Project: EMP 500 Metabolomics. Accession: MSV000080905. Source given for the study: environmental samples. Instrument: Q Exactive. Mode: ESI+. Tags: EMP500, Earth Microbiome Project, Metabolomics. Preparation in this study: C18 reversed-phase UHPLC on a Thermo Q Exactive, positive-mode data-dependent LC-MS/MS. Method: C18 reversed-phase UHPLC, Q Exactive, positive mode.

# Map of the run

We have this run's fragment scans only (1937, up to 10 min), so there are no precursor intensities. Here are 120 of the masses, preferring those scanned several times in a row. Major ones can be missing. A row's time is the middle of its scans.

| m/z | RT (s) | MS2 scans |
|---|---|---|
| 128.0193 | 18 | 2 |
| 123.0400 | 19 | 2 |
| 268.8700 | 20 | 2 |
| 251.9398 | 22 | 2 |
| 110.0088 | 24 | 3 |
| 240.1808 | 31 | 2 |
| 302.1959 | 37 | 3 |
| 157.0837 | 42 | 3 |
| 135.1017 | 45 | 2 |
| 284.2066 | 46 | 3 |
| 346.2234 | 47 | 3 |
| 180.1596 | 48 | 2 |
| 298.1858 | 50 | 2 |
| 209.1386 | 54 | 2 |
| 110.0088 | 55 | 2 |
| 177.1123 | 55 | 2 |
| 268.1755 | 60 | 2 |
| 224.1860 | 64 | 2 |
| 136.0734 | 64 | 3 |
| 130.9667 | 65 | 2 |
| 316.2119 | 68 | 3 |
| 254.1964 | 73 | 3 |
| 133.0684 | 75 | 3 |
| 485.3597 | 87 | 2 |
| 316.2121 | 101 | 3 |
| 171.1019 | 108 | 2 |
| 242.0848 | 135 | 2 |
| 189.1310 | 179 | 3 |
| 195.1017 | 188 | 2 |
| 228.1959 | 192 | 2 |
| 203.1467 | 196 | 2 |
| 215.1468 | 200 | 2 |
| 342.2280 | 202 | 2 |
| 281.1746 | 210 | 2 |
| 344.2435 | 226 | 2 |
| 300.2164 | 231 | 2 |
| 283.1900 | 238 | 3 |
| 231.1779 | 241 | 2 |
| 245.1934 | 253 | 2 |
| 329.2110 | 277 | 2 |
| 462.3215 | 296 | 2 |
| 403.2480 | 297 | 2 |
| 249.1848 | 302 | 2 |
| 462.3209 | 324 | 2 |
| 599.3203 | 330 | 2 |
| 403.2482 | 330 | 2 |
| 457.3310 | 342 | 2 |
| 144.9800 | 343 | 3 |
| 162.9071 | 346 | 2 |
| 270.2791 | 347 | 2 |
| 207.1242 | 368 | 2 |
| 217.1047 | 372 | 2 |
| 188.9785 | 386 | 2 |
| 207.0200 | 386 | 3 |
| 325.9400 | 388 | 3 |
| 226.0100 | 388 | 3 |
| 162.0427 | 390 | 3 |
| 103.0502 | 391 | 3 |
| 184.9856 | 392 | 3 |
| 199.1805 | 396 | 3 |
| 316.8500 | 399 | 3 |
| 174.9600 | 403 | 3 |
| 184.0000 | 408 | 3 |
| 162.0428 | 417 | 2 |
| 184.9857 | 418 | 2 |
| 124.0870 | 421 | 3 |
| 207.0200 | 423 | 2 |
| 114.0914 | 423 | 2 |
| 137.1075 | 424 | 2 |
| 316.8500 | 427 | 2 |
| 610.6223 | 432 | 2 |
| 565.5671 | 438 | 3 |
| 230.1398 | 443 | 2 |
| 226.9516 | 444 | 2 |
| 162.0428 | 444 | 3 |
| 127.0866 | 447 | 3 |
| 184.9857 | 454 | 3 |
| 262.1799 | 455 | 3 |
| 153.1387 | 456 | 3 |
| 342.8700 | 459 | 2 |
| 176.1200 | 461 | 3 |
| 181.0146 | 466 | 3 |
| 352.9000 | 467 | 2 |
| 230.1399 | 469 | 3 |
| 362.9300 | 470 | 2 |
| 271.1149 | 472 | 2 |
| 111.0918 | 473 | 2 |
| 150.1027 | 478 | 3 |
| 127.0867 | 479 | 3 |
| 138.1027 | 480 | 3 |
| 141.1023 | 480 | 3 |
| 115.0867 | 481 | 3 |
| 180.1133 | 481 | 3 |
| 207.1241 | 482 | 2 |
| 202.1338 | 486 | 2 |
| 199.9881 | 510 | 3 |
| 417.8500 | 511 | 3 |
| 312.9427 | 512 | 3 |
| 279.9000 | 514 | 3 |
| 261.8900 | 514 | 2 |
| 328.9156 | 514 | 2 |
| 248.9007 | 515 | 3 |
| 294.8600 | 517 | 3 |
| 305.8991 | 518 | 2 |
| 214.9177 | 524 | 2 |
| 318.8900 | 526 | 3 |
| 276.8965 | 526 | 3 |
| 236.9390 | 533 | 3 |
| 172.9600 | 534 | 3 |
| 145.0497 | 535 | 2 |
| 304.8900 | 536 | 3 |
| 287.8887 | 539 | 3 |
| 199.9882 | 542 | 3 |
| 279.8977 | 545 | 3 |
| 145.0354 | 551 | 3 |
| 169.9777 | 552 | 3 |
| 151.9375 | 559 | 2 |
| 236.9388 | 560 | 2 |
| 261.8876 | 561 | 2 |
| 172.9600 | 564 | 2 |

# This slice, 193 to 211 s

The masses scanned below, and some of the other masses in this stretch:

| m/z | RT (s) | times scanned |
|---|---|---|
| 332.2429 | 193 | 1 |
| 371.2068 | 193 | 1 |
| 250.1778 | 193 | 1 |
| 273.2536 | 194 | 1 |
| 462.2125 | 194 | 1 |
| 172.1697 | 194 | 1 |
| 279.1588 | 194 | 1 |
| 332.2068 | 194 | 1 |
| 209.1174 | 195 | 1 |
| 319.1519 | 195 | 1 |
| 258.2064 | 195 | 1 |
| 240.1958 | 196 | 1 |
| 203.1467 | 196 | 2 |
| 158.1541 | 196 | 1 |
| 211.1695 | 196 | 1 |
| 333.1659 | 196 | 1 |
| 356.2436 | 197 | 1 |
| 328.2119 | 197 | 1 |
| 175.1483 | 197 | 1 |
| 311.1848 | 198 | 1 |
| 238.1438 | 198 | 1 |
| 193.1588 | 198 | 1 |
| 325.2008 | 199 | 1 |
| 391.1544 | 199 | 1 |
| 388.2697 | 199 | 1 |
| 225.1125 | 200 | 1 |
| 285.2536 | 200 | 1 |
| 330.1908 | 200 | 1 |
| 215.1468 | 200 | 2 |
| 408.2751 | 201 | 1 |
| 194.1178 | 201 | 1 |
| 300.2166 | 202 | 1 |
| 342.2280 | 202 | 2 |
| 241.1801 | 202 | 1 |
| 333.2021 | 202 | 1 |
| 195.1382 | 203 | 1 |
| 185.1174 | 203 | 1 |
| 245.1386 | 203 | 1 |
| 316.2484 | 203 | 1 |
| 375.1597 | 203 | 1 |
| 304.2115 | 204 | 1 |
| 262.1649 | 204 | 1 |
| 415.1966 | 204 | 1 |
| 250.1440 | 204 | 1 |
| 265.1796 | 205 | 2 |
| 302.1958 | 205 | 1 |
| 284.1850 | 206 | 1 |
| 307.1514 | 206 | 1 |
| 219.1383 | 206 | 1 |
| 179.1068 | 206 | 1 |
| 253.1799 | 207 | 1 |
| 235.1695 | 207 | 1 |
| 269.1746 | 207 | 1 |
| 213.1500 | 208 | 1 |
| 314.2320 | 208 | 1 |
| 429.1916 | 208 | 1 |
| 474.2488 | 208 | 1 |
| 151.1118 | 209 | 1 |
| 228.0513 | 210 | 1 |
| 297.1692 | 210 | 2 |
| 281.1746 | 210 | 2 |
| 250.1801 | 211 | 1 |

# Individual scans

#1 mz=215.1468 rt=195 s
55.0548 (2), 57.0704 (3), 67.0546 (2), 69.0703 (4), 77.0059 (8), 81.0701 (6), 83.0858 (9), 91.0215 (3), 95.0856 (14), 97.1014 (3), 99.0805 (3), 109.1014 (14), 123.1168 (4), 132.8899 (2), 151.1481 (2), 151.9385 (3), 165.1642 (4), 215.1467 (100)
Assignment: Best ion formula, uncertain: C12H23OS+.

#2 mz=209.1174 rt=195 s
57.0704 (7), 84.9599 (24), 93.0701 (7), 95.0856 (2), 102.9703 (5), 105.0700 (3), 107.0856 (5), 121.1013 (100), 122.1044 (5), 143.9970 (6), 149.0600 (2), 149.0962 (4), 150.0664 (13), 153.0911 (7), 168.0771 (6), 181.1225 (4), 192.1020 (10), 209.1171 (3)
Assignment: The ion is C12H17O3+.

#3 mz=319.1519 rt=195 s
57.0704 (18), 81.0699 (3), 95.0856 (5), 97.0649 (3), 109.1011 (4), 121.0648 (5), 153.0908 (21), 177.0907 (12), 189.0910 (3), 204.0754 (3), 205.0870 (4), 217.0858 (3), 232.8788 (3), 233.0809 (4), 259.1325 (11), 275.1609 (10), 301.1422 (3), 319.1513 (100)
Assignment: Best ion formula, uncertain: C16H24NaO5+.

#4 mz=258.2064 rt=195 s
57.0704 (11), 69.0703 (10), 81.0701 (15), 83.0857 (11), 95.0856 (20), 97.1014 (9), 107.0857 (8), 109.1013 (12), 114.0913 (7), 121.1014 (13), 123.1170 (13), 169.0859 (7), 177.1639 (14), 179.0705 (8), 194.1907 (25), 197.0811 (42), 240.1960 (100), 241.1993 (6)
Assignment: The ion is C14H28NO3+.

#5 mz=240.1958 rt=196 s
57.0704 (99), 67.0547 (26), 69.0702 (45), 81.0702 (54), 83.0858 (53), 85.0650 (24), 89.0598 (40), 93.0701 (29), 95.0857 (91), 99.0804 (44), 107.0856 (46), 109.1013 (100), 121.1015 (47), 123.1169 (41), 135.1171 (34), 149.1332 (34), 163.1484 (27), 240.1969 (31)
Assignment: The ion is C14H26NO2+.

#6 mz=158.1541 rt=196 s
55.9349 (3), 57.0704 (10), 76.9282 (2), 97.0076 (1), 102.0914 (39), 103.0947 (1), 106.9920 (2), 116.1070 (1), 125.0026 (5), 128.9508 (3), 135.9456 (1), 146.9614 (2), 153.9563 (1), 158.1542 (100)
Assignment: Ion C9H20NO+, likely [M+H]+ of C9H19NO; structure open.
Possible structures for C9H19NO [M+H]+ (probability):
  3-methyl-N-(2-methylpropyl)butanamide, CC(C)CNC(=O)CC(C)C, p=0.06
  N-(2-methylpropyl)pentanamide, CCCCC(=O)NCC(C)C, p=0.06
  N,N-dibutylformamide, CCCCN(C=O)CCCC, p=0.05
  other, p=0.83

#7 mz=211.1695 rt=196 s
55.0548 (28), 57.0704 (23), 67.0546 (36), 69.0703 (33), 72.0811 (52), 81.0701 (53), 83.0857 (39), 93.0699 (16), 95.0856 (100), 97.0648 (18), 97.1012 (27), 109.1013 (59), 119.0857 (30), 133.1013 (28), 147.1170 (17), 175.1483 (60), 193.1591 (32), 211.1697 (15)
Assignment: Likely the lipid FA 13:1;O (C13H24O3, [M+H-H2O]+).

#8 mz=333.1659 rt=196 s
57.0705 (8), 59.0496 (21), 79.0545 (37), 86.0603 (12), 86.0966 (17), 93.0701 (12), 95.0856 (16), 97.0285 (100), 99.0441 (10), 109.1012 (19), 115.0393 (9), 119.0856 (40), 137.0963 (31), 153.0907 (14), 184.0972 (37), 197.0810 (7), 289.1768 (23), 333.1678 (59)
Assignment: Formula only (level 4): C14H24N2O7, [M+H]+.

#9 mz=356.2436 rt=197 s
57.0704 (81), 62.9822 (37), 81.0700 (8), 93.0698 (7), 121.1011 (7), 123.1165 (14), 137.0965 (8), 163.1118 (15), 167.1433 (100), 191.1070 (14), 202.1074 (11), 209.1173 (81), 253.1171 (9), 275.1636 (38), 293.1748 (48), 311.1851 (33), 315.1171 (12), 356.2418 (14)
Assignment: The ion is C19H34NO5+.

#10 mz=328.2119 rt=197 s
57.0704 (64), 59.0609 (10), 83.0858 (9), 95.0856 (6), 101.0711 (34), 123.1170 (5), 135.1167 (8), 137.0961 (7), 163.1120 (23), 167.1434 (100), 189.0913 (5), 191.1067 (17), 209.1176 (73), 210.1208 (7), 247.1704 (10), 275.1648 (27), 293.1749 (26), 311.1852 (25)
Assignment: Ion C17H30NO5+, likely [M+NH4]+ of C17H26O5; structure open.

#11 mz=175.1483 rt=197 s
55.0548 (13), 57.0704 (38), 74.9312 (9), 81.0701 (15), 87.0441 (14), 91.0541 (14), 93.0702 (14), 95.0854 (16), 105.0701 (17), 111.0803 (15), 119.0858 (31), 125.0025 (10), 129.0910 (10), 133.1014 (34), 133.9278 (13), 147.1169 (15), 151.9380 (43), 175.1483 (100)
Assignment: Best ion formula, uncertain: C13H19+. Possibly formed in the source.

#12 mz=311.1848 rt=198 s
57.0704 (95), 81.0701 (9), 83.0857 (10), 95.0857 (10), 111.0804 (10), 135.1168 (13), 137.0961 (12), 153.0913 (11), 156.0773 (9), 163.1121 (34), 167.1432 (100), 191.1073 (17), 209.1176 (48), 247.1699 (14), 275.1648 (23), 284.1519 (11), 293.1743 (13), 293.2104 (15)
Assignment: Elutes with scan 10, and the two masses fit one molecule, C17H26O5, as [M+NH4]+ there and [M+H]+ here. The ion is then C17H27O5+.

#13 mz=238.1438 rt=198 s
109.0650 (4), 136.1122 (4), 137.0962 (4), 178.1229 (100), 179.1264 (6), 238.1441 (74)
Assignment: Ion C13H20NO3+, likely [M+H]+ of C13H19NO3; structure open.

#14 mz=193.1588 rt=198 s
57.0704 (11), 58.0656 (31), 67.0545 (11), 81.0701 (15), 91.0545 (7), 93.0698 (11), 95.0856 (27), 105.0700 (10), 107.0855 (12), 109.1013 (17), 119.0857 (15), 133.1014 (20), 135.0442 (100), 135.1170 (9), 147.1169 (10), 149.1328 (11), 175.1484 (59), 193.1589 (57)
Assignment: Elutes with scan 7, and together they fit one molecule, C13H24O3, as [M+H-H2O]+ there and [M+H-2H2O]+ here. The ion is then C13H21O+.

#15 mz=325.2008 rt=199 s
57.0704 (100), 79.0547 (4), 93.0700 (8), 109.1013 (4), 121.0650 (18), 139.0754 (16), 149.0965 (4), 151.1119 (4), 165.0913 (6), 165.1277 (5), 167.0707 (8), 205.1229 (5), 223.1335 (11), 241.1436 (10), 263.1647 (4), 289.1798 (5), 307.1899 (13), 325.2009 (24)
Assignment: The ion is C18H29O5+.

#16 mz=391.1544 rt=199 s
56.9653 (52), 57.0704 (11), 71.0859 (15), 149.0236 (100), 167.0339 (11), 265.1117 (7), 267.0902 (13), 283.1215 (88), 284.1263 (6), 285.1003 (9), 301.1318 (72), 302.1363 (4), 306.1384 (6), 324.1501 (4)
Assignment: Candidate ion formulas, none certain: C16H27N2O7S+ 0.10. Fragments with one fitting formula: 71.0859 C5H11+, 57.0704 C4H9+.

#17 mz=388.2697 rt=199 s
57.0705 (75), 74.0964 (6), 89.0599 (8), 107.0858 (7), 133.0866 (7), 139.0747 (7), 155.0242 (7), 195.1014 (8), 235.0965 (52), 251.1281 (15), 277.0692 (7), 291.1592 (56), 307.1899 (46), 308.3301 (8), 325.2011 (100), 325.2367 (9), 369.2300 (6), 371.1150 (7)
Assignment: Ion C20H38NO6+, likely [M+NH4]+ of C20H34O6; structure open. A better scan would help confirm this.

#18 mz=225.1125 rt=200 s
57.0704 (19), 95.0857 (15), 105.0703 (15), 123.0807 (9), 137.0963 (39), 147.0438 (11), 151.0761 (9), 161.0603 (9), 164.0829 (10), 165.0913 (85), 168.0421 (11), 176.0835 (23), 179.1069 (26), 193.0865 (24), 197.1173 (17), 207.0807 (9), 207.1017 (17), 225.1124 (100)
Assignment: Ion C12H17O4+, likely [M+H]+ of C12H16O4; structure open.
Possible structures for C12H16O4 [M+H]+ (probability):
  COC1=C(C)C(=O)C(OC)=C(C(C)C)C1=O, p=0.17
  COC1=C(OC)C(=O)C(C(C)C)=C(C)C1=O, p=0.05
  other, p=0.78

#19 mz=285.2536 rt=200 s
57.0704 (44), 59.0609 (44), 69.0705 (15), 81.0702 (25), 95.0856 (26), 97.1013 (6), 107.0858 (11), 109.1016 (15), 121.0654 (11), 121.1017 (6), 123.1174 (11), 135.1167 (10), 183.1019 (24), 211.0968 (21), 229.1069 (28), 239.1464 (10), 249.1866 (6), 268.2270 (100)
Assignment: The ion is C16H33N2O2+.
Possible structures for C16H29NO2 [M+NH4]+ (probability):
  15-cyanopentadecanoic acid, N#CCCCCCCCCCCCCCCC(=O)O, p=0.17
  other, p=0.83

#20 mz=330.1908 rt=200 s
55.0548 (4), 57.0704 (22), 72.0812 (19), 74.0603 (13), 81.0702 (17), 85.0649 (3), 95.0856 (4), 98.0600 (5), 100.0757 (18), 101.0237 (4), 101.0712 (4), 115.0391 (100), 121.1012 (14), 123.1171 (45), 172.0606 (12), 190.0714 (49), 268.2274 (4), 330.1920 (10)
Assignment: Best ion formula, uncertain: C16H28NO6+.

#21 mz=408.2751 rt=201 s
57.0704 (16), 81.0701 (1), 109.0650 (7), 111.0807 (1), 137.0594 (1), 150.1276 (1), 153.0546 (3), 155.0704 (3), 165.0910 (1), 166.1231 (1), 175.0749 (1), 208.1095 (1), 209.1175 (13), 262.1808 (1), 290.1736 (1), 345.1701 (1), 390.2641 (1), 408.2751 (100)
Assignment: The ion is C23H38NO5+.

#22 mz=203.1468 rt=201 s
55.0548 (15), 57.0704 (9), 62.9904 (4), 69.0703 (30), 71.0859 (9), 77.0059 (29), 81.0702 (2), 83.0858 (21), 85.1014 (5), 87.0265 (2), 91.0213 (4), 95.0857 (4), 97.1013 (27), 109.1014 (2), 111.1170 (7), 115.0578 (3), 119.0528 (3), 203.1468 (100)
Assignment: Ion C11H23OS+, likely [M+H]+ of C11H22OS; structure open.

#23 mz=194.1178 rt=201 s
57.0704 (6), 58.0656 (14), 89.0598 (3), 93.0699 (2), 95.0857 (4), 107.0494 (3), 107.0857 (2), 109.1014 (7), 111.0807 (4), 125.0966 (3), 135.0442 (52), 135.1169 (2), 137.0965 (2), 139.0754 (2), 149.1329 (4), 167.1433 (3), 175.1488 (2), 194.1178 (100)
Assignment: Ion C11H16NO2+, likely [M]+ of C11H16NO2; structure open.
Possible structures for C11H16NO2 [M]+ (probability):
  (4-carboxyphenyl)methyl-trimethylazanium, C[N+](C)(C)Cc1ccc(C(=O)O)cc1, p=0.46
  other, p=0.54

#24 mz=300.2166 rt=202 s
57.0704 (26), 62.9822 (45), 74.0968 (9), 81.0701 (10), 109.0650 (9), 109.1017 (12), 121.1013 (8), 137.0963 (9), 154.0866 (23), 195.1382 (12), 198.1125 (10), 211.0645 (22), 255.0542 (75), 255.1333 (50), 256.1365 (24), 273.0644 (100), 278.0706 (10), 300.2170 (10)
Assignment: The ion is C16H30NO4+. A better scan would help confirm this. Much of the strong signal is not assigned to this ion.

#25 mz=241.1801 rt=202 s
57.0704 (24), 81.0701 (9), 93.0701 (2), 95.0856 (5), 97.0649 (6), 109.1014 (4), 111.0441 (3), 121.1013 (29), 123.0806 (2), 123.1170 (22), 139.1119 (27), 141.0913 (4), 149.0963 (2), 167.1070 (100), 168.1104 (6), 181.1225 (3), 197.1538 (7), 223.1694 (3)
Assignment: The ion is C14H25O3+.

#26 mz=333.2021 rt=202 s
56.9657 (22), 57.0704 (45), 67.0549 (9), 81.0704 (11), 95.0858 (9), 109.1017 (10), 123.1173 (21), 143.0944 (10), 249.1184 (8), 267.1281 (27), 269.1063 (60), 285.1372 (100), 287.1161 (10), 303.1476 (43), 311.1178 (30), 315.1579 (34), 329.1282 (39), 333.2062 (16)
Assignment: Best ion formula, uncertain: C18H30NaO4+. A better scan would help confirm this. Much of the strong signal is not assigned to this ion.

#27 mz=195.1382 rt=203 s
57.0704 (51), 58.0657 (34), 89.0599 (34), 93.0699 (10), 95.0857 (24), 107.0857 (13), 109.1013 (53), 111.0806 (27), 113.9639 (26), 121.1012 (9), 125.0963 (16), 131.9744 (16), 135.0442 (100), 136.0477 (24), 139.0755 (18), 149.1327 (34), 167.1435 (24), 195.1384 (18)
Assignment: Ion C12H19O2+, likely [M+H]+ of C12H18O2; structure open.

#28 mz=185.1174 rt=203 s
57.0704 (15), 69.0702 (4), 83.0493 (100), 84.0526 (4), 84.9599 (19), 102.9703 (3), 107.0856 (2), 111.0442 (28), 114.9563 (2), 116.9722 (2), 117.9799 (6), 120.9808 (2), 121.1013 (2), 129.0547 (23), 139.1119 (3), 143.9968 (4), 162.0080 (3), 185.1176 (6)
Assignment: Ion C10H17O3+, likely [M+H]+ of C10H16O3; structure open.

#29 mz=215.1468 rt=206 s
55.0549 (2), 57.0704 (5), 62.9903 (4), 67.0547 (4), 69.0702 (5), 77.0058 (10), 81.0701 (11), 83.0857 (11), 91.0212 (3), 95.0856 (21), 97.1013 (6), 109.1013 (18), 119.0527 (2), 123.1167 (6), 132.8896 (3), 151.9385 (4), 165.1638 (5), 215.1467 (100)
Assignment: Best ion formula, uncertain: C12H23OS+.

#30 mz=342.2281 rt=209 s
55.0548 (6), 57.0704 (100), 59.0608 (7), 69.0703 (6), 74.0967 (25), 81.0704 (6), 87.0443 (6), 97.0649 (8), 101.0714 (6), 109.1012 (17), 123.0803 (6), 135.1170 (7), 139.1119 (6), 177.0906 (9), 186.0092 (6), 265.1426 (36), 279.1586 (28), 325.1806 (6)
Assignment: Best ion formula, uncertain: C18H32NO5+.

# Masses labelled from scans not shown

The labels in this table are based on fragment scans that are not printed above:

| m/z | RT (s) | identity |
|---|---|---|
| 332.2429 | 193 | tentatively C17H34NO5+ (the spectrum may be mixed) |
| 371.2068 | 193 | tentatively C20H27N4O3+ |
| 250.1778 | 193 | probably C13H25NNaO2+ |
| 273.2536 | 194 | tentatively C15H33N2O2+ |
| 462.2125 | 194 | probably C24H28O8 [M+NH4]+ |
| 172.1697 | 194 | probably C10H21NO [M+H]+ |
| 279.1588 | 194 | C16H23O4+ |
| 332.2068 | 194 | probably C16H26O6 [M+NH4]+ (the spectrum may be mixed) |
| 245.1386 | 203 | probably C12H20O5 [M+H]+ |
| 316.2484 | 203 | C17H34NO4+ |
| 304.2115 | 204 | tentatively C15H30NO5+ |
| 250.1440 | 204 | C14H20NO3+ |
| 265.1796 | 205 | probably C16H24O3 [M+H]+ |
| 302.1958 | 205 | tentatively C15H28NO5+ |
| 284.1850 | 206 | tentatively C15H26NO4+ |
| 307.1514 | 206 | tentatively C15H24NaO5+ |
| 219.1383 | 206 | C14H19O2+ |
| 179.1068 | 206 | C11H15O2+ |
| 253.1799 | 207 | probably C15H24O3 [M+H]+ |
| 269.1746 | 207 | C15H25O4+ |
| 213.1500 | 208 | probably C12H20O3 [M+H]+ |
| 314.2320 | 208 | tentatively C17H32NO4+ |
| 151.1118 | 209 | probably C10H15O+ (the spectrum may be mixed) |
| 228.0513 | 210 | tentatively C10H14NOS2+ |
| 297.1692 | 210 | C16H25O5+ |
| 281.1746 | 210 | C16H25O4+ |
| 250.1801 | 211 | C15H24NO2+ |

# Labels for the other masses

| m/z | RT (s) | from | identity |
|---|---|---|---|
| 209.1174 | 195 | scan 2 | C12H17O3+ |
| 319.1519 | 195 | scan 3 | tentatively C16H24NaO5+ |
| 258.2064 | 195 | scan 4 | C14H28NO3+ |
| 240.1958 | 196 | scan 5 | C14H26NO2+ |
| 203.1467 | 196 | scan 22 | probably C11H22OS [M+H]+ |
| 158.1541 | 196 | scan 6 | probably C9H19NO [M+H]+ |
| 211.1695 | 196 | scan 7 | likely FA 13:1;O, C13H24O3 [M+H-H2O]+ |
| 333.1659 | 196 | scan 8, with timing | probably C14H24N2O7 [M+H]+, though it may just be [M+Na]+ of the molecule that gives 311.1848 (C17H26O5) |
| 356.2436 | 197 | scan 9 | C19H34NO5+ |
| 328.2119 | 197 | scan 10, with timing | probably [M+NH4]+ of the molecule that gives 311.1848 (C17H26O5) |
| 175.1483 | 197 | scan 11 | tentatively C13H19+ |
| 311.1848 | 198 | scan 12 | probably C17H26O5 [M+H]+ |
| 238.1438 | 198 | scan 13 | probably C13H19NO3 [M+H]+ |
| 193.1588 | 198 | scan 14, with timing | probably [M+H-2H2O]+ of the molecule that gives 211.1695 (likely FA 13:1;O) |
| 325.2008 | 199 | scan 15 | C18H29O5+ |
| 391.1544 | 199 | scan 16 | no label |
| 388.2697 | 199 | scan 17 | probably C20H34O6 [M+NH4]+ |
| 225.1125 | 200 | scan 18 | probably C12H16O4 [M+H]+ |
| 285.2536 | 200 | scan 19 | C16H33N2O2+ |
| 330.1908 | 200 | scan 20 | tentatively C16H28NO6+ |
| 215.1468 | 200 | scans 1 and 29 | tentatively C12H23OS+ |
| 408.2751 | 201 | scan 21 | C23H38NO5+ |
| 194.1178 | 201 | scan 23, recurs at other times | probably C11H16NO2 [M]+ (perhaps background, or a peak's tail) |
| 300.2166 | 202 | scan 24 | probably C16H30NO4+ (the spectrum may be mixed) |
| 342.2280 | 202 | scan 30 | tentatively C18H32NO5+ |
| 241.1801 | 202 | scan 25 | C14H25O3+ |
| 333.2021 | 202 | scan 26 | tentatively C18H30NaO4+ (the spectrum may be mixed) |
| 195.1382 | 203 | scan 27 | probably C12H18O2 [M+H]+ |
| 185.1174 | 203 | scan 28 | probably C10H16O3 [M+H]+ |
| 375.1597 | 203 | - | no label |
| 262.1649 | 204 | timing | probably [M+NH4]+ of the molecule that gives 245.1386 (C12H20O5) |
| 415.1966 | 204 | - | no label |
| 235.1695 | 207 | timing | probably [M+H-H2O]+ of the molecule that gives 253.1799 (C15H24O3) |
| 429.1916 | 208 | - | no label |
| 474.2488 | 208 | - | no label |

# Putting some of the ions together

- At 196 s, 2 masses probably come from one molecule, likely FA 13:1;O (C13H24O3): 211.1695 [M+H-H2O]+ and 193.1588 [M+H-2H2O]+.
- At 198 s, 2 masses probably come from one molecule, C17H26O5: 311.1848 [M+H]+ and 328.2119 [M+NH4]+.
- At 203 s, 2 masses probably come from one molecule, C12H20O5: 245.1386 [M+H]+ and 262.1649 [M+NH4]+.
- At 207 s, 2 masses probably come from one molecule, C15H24O3: 253.1799 [M+H]+ and 235.1695 [M+H-H2O]+.